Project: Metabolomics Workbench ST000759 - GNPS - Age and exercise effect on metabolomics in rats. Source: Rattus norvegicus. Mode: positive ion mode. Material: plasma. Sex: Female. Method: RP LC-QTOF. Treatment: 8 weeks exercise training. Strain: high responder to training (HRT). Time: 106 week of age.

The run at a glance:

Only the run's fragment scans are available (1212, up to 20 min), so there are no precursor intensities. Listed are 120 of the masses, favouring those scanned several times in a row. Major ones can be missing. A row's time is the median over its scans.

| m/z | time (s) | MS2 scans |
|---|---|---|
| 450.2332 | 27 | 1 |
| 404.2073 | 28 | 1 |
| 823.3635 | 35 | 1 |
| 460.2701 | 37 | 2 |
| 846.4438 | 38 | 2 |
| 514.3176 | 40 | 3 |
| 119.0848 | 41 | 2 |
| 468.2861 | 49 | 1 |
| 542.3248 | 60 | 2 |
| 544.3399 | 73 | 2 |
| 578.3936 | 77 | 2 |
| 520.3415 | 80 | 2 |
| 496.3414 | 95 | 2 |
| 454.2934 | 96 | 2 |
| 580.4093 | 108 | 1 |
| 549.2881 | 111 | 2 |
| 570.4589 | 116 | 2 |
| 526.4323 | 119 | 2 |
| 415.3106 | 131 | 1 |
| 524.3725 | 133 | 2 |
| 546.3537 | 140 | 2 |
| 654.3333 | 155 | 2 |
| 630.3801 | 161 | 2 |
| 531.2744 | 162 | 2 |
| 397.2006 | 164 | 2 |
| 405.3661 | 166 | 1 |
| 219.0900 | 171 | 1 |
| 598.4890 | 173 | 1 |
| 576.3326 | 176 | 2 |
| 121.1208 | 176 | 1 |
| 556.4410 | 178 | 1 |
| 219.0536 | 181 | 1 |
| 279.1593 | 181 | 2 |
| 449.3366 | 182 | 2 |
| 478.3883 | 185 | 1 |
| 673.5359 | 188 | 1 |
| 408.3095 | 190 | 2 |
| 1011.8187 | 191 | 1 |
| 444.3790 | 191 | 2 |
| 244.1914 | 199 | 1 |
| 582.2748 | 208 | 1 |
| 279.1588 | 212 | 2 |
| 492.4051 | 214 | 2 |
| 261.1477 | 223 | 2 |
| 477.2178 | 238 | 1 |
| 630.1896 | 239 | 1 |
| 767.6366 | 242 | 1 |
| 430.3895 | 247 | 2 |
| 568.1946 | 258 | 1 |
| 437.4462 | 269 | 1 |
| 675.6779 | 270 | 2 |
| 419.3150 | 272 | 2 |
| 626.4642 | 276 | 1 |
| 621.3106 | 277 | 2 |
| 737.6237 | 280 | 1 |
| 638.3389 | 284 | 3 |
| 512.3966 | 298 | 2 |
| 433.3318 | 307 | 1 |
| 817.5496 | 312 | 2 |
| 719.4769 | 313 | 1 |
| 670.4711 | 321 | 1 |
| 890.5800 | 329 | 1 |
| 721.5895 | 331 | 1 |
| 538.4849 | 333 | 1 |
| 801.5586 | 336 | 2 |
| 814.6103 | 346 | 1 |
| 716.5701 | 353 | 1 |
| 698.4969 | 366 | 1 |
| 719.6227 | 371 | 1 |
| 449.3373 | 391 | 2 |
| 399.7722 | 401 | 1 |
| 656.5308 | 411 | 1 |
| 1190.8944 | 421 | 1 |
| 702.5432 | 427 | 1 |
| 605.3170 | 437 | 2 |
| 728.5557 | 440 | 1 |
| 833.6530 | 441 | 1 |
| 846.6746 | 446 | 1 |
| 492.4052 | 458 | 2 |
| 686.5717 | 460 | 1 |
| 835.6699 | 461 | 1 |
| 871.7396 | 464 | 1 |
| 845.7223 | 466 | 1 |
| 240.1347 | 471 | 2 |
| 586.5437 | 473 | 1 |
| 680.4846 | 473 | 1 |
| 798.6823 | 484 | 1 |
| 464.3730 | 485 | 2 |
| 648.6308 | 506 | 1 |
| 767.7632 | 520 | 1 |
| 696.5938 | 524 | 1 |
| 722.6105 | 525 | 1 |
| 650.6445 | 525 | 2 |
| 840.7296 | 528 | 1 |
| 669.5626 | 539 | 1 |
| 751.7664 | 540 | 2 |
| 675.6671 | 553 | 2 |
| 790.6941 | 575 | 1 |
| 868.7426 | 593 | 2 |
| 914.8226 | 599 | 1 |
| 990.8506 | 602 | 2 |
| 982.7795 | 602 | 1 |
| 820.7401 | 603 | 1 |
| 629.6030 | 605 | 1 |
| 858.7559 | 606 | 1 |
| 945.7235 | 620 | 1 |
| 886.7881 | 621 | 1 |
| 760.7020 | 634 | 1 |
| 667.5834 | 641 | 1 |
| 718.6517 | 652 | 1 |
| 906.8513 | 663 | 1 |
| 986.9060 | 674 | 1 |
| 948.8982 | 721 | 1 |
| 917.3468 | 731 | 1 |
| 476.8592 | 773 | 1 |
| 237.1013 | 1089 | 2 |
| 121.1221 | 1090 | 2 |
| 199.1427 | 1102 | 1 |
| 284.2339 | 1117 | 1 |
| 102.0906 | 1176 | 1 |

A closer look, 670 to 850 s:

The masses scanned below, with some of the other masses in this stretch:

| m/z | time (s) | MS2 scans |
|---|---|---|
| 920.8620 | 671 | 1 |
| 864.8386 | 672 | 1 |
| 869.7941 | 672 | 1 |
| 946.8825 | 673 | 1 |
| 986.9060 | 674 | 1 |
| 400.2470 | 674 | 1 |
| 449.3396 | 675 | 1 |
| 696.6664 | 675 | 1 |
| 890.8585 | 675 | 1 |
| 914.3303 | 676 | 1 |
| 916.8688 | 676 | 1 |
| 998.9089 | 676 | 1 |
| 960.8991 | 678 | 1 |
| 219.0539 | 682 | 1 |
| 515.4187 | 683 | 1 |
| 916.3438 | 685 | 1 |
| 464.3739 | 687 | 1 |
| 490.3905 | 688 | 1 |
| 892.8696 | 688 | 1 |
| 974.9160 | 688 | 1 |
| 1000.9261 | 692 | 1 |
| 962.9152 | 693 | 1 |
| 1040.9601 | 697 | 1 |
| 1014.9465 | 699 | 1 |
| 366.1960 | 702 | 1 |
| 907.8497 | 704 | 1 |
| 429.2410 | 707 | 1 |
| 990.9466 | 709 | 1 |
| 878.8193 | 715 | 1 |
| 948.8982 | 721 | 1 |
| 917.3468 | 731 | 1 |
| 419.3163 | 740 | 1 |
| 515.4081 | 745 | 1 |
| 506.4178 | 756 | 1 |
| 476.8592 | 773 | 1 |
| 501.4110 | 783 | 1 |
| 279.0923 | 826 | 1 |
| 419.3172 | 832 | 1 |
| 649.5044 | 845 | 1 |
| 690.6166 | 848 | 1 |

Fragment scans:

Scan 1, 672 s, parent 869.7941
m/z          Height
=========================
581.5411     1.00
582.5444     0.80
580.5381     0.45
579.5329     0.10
The ion is C55H106NaO5+. Another ion of the same compound would help confirm this.

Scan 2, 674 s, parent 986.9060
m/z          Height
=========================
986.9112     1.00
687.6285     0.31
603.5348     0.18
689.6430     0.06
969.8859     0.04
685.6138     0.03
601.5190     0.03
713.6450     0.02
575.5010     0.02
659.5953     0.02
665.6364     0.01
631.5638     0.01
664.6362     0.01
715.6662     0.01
Best ion formula, uncertain: C63H120NO6+.
Assigned peaks: m/z 986.9112 precursor | m/z 969.8859 C63H117O6+ (NH3 lost) | m/z 713.6450 C47H85O4+ | m/z 689.6430 C45H85O4+ | m/z 687.6285 C45H83O4+ | m/z 685.6138 C45H81O4+ | m/z 659.5953 C43H79O4+ | m/z 631.5638 C41H75O4+ | m/z 603.5348 C39H71O4+ | m/z 601.5190 C39H69O4+ | m/z 575.5010 C37H67O4+

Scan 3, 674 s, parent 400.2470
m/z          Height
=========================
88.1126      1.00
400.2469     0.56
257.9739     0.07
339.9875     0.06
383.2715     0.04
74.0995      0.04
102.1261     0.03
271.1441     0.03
Low-mass fragments fit 88.1126 C5H14N+. Formula candidates: C17H39NO7P+, score 0.21. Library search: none.

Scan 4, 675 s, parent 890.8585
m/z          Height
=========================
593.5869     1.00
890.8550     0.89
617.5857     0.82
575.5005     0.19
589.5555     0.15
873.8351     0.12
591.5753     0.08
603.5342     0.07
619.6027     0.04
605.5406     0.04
Best ion formula, uncertain: C57H112NO5+.
Assigned peaks: m/z 890.8550 precursor | m/z 619.6027 C41H79O3+ | m/z 617.5857 C41H77O3+ | m/z 593.5869 C39H77O3+ | m/z 589.5555 C39H73O3+

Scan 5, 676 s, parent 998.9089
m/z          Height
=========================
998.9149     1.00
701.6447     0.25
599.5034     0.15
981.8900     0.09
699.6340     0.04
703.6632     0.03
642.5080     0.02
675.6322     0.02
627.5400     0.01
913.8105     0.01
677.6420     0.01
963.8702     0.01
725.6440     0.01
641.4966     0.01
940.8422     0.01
[M+NH4]+ of TG 61:4, C64H116O6 (rule-based lipid annotation).
Assigned peaks: m/z 998.9149 precursor | m/z 981.8900 C64H117O6+ (NH3 lost) | m/z 703.6632 C46H87O4+ | m/z 701.6447 C46H85O4+ | m/z 675.6322 C44H83O4+ | m/z 599.5034 C39H67O4+

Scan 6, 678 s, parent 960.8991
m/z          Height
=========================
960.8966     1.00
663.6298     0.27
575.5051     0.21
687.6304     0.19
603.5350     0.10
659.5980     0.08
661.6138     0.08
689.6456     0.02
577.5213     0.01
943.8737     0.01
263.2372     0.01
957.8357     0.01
[M+NH4]+ of TG 58:2, C61H114O6 (rule-based lipid annotation). Sum composition; the individual chains are not resolved.
Assigned peaks: m/z 960.8966 precursor | m/z 943.8737 C61H115O6+ (NH3 lost) | m/z 689.6456 C45H85O4+ | m/z 687.6304 C45H83O4+ | m/z 663.6298 C43H83O4+ | m/z 661.6138 C43H81O4+ | m/z 659.5980 C43H79O4+ | m/z 603.5350 C39H71O4+ | m/z 577.5213 C37H69O4+ | m/z 575.5051 C37H67O4+

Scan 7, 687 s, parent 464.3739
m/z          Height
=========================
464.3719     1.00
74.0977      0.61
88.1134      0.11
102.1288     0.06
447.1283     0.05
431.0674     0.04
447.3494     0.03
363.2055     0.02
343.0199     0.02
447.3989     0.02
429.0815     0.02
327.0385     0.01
Best ion formula, uncertain: C28H50NO4+. A better scan would help confirm this.

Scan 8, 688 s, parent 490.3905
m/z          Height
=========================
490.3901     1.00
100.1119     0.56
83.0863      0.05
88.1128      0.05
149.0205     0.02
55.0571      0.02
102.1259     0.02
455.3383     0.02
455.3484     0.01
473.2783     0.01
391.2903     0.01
Best ion formula, uncertain: C30H52NO4+.
Assigned peaks: m/z 490.3901 precursor | m/z 100.1119 C6H14N+ | m/z 88.1128 C5H14N+ | m/z 83.0863 C6H11+

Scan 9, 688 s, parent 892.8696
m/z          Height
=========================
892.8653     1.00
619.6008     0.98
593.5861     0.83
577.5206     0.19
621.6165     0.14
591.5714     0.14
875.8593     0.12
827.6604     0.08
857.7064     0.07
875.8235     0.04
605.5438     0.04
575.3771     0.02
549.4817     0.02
Best ion formula, uncertain: C57H114NO5+.
Assigned peaks: m/z 892.8653 precursor | m/z 621.6165 C41H81O3+ | m/z 619.6008 C41H79O3+ | m/z 593.5861 C39H77O3+ | m/z 591.5714 C39H75O3+

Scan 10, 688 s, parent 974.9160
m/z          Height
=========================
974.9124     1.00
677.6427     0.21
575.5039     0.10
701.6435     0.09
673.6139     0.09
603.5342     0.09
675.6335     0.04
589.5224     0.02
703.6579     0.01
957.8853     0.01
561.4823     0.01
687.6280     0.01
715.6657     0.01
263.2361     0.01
[M+NH4]+ of TG 59:2, C62H116O6 (rule-based lipid annotation).
Assigned peaks: m/z 974.9124 precursor | m/z 957.8853 C62H117O6+ (NH3 lost) | m/z 703.6579 C46H87O4+ | m/z 701.6435 C46H85O4+ | m/z 677.6427 C44H85O4+ | m/z 673.6139 C44H81O4+ | m/z 603.5342 C39H71O4+ | m/z 589.5224 C38H69O4+ | m/z 575.5039 C37H67O4+

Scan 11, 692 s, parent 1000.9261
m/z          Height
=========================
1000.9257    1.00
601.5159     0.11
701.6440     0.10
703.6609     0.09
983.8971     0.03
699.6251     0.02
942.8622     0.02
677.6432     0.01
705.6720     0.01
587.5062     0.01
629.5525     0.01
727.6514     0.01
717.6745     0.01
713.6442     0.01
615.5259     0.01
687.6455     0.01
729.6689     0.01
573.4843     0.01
Lipid: TG 61:3 (C64H118O6, [M+NH4]+).
Assigned peaks: m/z 1000.9257 precursor | m/z 983.8971 C64H119O6+ (NH3 lost) | m/z 942.8622 C61H114O6+• | m/z 717.6745 C47H89O4+ | m/z 713.6442 C47H85O4+ | m/z 705.6720 C46H89O4+ | m/z 703.6609 C46H87O4+ | m/z 701.6440 C46H85O4+ | m/z 699.6251 C46H83O4+ | m/z 687.6455 C42H87O6+ | m/z 677.6432 C44H85O4+ | m/z 629.5525 C41H73O4+ | m/z 601.5159 C39H69O4+ | m/z 587.5062 C38H67O4+ | m/z 573.4843 C37H65O4+

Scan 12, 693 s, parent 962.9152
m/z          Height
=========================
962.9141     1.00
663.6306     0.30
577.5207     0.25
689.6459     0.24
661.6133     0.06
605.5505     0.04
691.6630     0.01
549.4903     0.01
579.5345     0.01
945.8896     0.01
triacylglycerol; TG 58:1; C61H116O6; [M+NH4]+.
Assigned peaks: m/z 962.9141 precursor | m/z 691.6630 C45H87O4+ | m/z 689.6459 C45H85O4+ | m/z 663.6306 C43H83O4+ | m/z 661.6133 C43H81O4+ | m/z 605.5505 C39H73O4+ | m/z 577.5207 C37H69O4+ | m/z 549.4903 C35H65O4+

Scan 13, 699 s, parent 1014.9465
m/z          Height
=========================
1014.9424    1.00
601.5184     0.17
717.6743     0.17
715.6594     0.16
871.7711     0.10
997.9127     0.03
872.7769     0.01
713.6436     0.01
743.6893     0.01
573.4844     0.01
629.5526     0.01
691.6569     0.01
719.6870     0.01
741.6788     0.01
Lipid: TG 62:3 (C65H120O6, [M+NH4]+).
Assigned peaks: m/z 1014.9424 precursor | m/z 997.9127 C65H121O6+ (NH3 lost) | m/z 871.7711 C56H103O6+ | m/z 743.6893 C49H91O4+ | m/z 719.6870 C47H91O4+ | m/z 717.6743 C47H89O4+ | m/z 715.6594 C47H87O4+ | m/z 713.6436 C47H85O4+ | m/z 691.6569 C45H87O4+ | m/z 629.5526 C41H73O4+ | m/z 601.5184 C39H69O4+ | m/z 573.4844 C37H65O4+

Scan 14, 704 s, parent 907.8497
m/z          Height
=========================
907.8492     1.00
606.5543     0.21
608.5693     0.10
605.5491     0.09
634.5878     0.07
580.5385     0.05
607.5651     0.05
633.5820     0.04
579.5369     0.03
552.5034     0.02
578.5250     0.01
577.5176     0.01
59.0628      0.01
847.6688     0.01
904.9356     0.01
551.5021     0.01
Level 4: C56H107NO6 | [M+NH4]+.
Assigned peaks: m/z 907.8492 precursor | m/z 607.5651 C39H75O4+ | m/z 579.5369 C37H71O4+

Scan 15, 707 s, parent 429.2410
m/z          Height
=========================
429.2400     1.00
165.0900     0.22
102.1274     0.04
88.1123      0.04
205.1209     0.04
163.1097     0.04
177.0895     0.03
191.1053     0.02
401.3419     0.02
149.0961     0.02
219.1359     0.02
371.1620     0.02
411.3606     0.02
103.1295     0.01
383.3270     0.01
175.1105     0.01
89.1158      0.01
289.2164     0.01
Low-mass fragments fit 102.1274 C6H16N+, 88.1123 C5H14N+. No formula scored well. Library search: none.

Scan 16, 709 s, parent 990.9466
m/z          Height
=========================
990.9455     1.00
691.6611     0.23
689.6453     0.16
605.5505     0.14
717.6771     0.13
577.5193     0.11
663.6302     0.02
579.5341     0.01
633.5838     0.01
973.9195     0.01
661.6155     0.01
Lipid: TG 60:1 (C63H120O6, [M+NH4]+).
Assigned peaks: m/z 990.9455 precursor | m/z 717.6771 C47H89O4+ | m/z 691.6611 C45H87O4+ | m/z 689.6453 C45H85O4+ | m/z 663.6302 C43H83O4+ | m/z 605.5505 C39H73O4+ | m/z 579.5341 C37H71O4+ | m/z 577.5193 C37H69O4+

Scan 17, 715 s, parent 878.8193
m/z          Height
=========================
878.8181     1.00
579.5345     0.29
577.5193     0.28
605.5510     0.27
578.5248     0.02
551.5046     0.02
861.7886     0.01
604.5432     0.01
triacylglycerol; TG 52:1; C55H104O6; [M+NH4]+. Sum composition; the individual chains are not resolved.
Assigned peaks: m/z 878.8181 precursor | m/z 605.5510 C39H73O4+ | m/z 579.5345 C37H71O4+ | m/z 577.5193 C37H69O4+ | m/z 551.5046 C35H67O4+

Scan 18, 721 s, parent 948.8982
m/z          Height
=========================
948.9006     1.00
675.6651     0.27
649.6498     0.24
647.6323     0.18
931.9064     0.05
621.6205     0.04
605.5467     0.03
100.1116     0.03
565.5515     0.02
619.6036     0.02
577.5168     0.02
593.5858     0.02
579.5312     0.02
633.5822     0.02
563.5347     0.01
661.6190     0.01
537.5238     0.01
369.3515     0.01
Best ion formula, uncertain: C60H118NO6+.
Assigned peaks: m/z 948.9006 precursor | m/z 675.6651 C45H87O3+ | m/z 649.6498 C43H85O3+ | m/z 647.6323 C43H83O3+ | m/z 633.5822 C41H77O4+ | m/z 621.6205 C41H81O3+ | m/z 619.6036 C41H79O3+ | m/z 605.5467 C39H73O4+ | m/z 593.5858 C39H77O3+ | m/z 579.5312 C37H71O4+ | m/z 577.5168 C37H69O4+ | m/z 565.5515 C37H73O3+

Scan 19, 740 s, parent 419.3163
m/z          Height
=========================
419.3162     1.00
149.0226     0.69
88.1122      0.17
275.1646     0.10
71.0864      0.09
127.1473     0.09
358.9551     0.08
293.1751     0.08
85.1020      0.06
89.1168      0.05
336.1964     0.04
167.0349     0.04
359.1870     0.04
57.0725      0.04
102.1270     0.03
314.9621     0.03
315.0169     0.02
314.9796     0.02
Likely formula C26H42O4 ([M+H]+, ion C26H43O4+). Likely class: Benzene and substituted derivatives.
Assigned peaks: m/z 419.3162 precursor | m/z 293.1751 C17H25O4+ | m/z 275.1646 C17H23O3+ | m/z 167.0349 C8H7O4+ | m/z 149.0226 C8H5O3+ | m/z 127.1473 C9H19+ | m/z 85.1020 C6H13+ | m/z 71.0864 C5H11+

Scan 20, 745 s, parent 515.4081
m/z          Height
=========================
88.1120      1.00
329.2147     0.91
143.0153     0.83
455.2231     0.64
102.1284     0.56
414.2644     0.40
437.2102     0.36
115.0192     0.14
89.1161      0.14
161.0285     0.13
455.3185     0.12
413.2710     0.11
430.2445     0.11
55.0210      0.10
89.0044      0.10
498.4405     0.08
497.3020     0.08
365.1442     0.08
Low-mass fragments fit 102.1284 C6H16N+, 88.1120 C5H14N+. No formula scored well. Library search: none.

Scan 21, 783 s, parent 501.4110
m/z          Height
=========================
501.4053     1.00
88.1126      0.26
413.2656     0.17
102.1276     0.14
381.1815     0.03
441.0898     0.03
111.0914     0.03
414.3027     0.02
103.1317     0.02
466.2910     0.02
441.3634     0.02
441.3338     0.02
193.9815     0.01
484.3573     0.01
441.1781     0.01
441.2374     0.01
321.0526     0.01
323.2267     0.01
Low-mass fragments fit 111.0914 C6H11N2+, 102.1276 C6H16N+, 88.1126 C5H14N+. No formula scored well. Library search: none.

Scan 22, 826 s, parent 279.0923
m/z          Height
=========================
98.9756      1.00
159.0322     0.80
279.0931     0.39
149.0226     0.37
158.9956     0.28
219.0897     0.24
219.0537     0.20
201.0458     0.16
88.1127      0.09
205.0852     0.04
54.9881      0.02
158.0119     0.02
Reads as metal adduct ion.

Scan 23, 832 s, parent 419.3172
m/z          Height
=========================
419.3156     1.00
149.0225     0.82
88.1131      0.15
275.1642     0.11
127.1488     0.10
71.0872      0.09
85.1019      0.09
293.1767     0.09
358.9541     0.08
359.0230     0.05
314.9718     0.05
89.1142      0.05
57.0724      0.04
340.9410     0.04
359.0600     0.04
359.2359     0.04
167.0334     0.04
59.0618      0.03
Likely formula C26H42O4 ([M+H]+, ion C26H43O4+). Likely class: Benzene and substituted derivatives. A better scan would help confirm this.
Assigned peaks: m/z 419.3156 precursor | m/z 293.1767 C17H25O4+ | m/z 275.1642 C17H23O3+ | m/z 167.0334 C8H7O4+ | m/z 149.0225 C8H5O3+ | m/z 127.1488 C9H19+ | m/z 85.1019 C6H13+

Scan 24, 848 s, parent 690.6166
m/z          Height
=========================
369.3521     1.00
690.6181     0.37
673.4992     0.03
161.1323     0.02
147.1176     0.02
Lipid: CE 20:4 (C47H76O2, [M+NH4]+).
Assigned peaks: m/z 690.6181 precursor | m/z 369.3521 C27H45+

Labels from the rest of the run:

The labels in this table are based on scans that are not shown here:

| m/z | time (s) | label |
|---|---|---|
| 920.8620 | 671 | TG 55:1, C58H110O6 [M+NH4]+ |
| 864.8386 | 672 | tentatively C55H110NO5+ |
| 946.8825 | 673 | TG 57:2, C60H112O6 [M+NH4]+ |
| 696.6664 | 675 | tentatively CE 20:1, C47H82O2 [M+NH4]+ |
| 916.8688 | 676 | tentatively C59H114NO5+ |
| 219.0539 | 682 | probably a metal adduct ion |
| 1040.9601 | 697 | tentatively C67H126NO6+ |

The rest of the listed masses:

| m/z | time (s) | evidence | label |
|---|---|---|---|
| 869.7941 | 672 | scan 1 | probably C55H106NaO5+ |
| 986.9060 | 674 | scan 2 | tentatively C63H120NO6+ |
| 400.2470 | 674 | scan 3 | unlabelled |
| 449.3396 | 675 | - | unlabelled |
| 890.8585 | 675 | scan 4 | tentatively C57H112NO5+ |
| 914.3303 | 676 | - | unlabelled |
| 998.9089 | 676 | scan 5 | TG 61:4, C64H116O6 [M+NH4]+ |
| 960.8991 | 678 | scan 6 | TG 58:2, C61H114O6 [M+NH4]+ |
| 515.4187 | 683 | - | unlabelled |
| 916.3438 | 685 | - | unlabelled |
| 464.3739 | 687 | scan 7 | tentatively C28H50NO4+ |
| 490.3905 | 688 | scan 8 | tentatively C30H52NO4+ |
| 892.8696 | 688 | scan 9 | tentatively C57H114NO5+ |
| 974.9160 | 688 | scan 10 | TG 59:2, C62H116O6 [M+NH4]+ |
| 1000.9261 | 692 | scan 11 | TG 61:3, C64H118O6 [M+NH4]+ |
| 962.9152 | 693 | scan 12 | TG 58:1, C61H116O6 [M+NH4]+ |
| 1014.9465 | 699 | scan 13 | TG 62:3, C65H120O6 [M+NH4]+ |
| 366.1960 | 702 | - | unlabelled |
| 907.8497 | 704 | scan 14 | probably C56H107NO6 [M+NH4]+ |
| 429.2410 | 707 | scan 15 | unlabelled |
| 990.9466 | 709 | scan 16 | TG 60:1, C63H120O6 [M+NH4]+ |
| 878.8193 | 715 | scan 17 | TG 52:1, C55H104O6 [M+NH4]+ |
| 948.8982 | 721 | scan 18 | tentatively C60H118NO6+ |
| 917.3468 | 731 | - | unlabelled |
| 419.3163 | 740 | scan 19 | probably C26H42O4 [M+H]+ |
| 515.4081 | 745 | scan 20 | unlabelled |
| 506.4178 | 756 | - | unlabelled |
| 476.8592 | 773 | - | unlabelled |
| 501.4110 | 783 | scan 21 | unlabelled |
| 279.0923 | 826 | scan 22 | probably a metal adduct ion |
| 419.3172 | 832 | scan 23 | probably C26H42O4 [M+H]+ |
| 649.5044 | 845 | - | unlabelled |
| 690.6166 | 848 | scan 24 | CE 20:4, C47H76O2 [M+NH4]+ |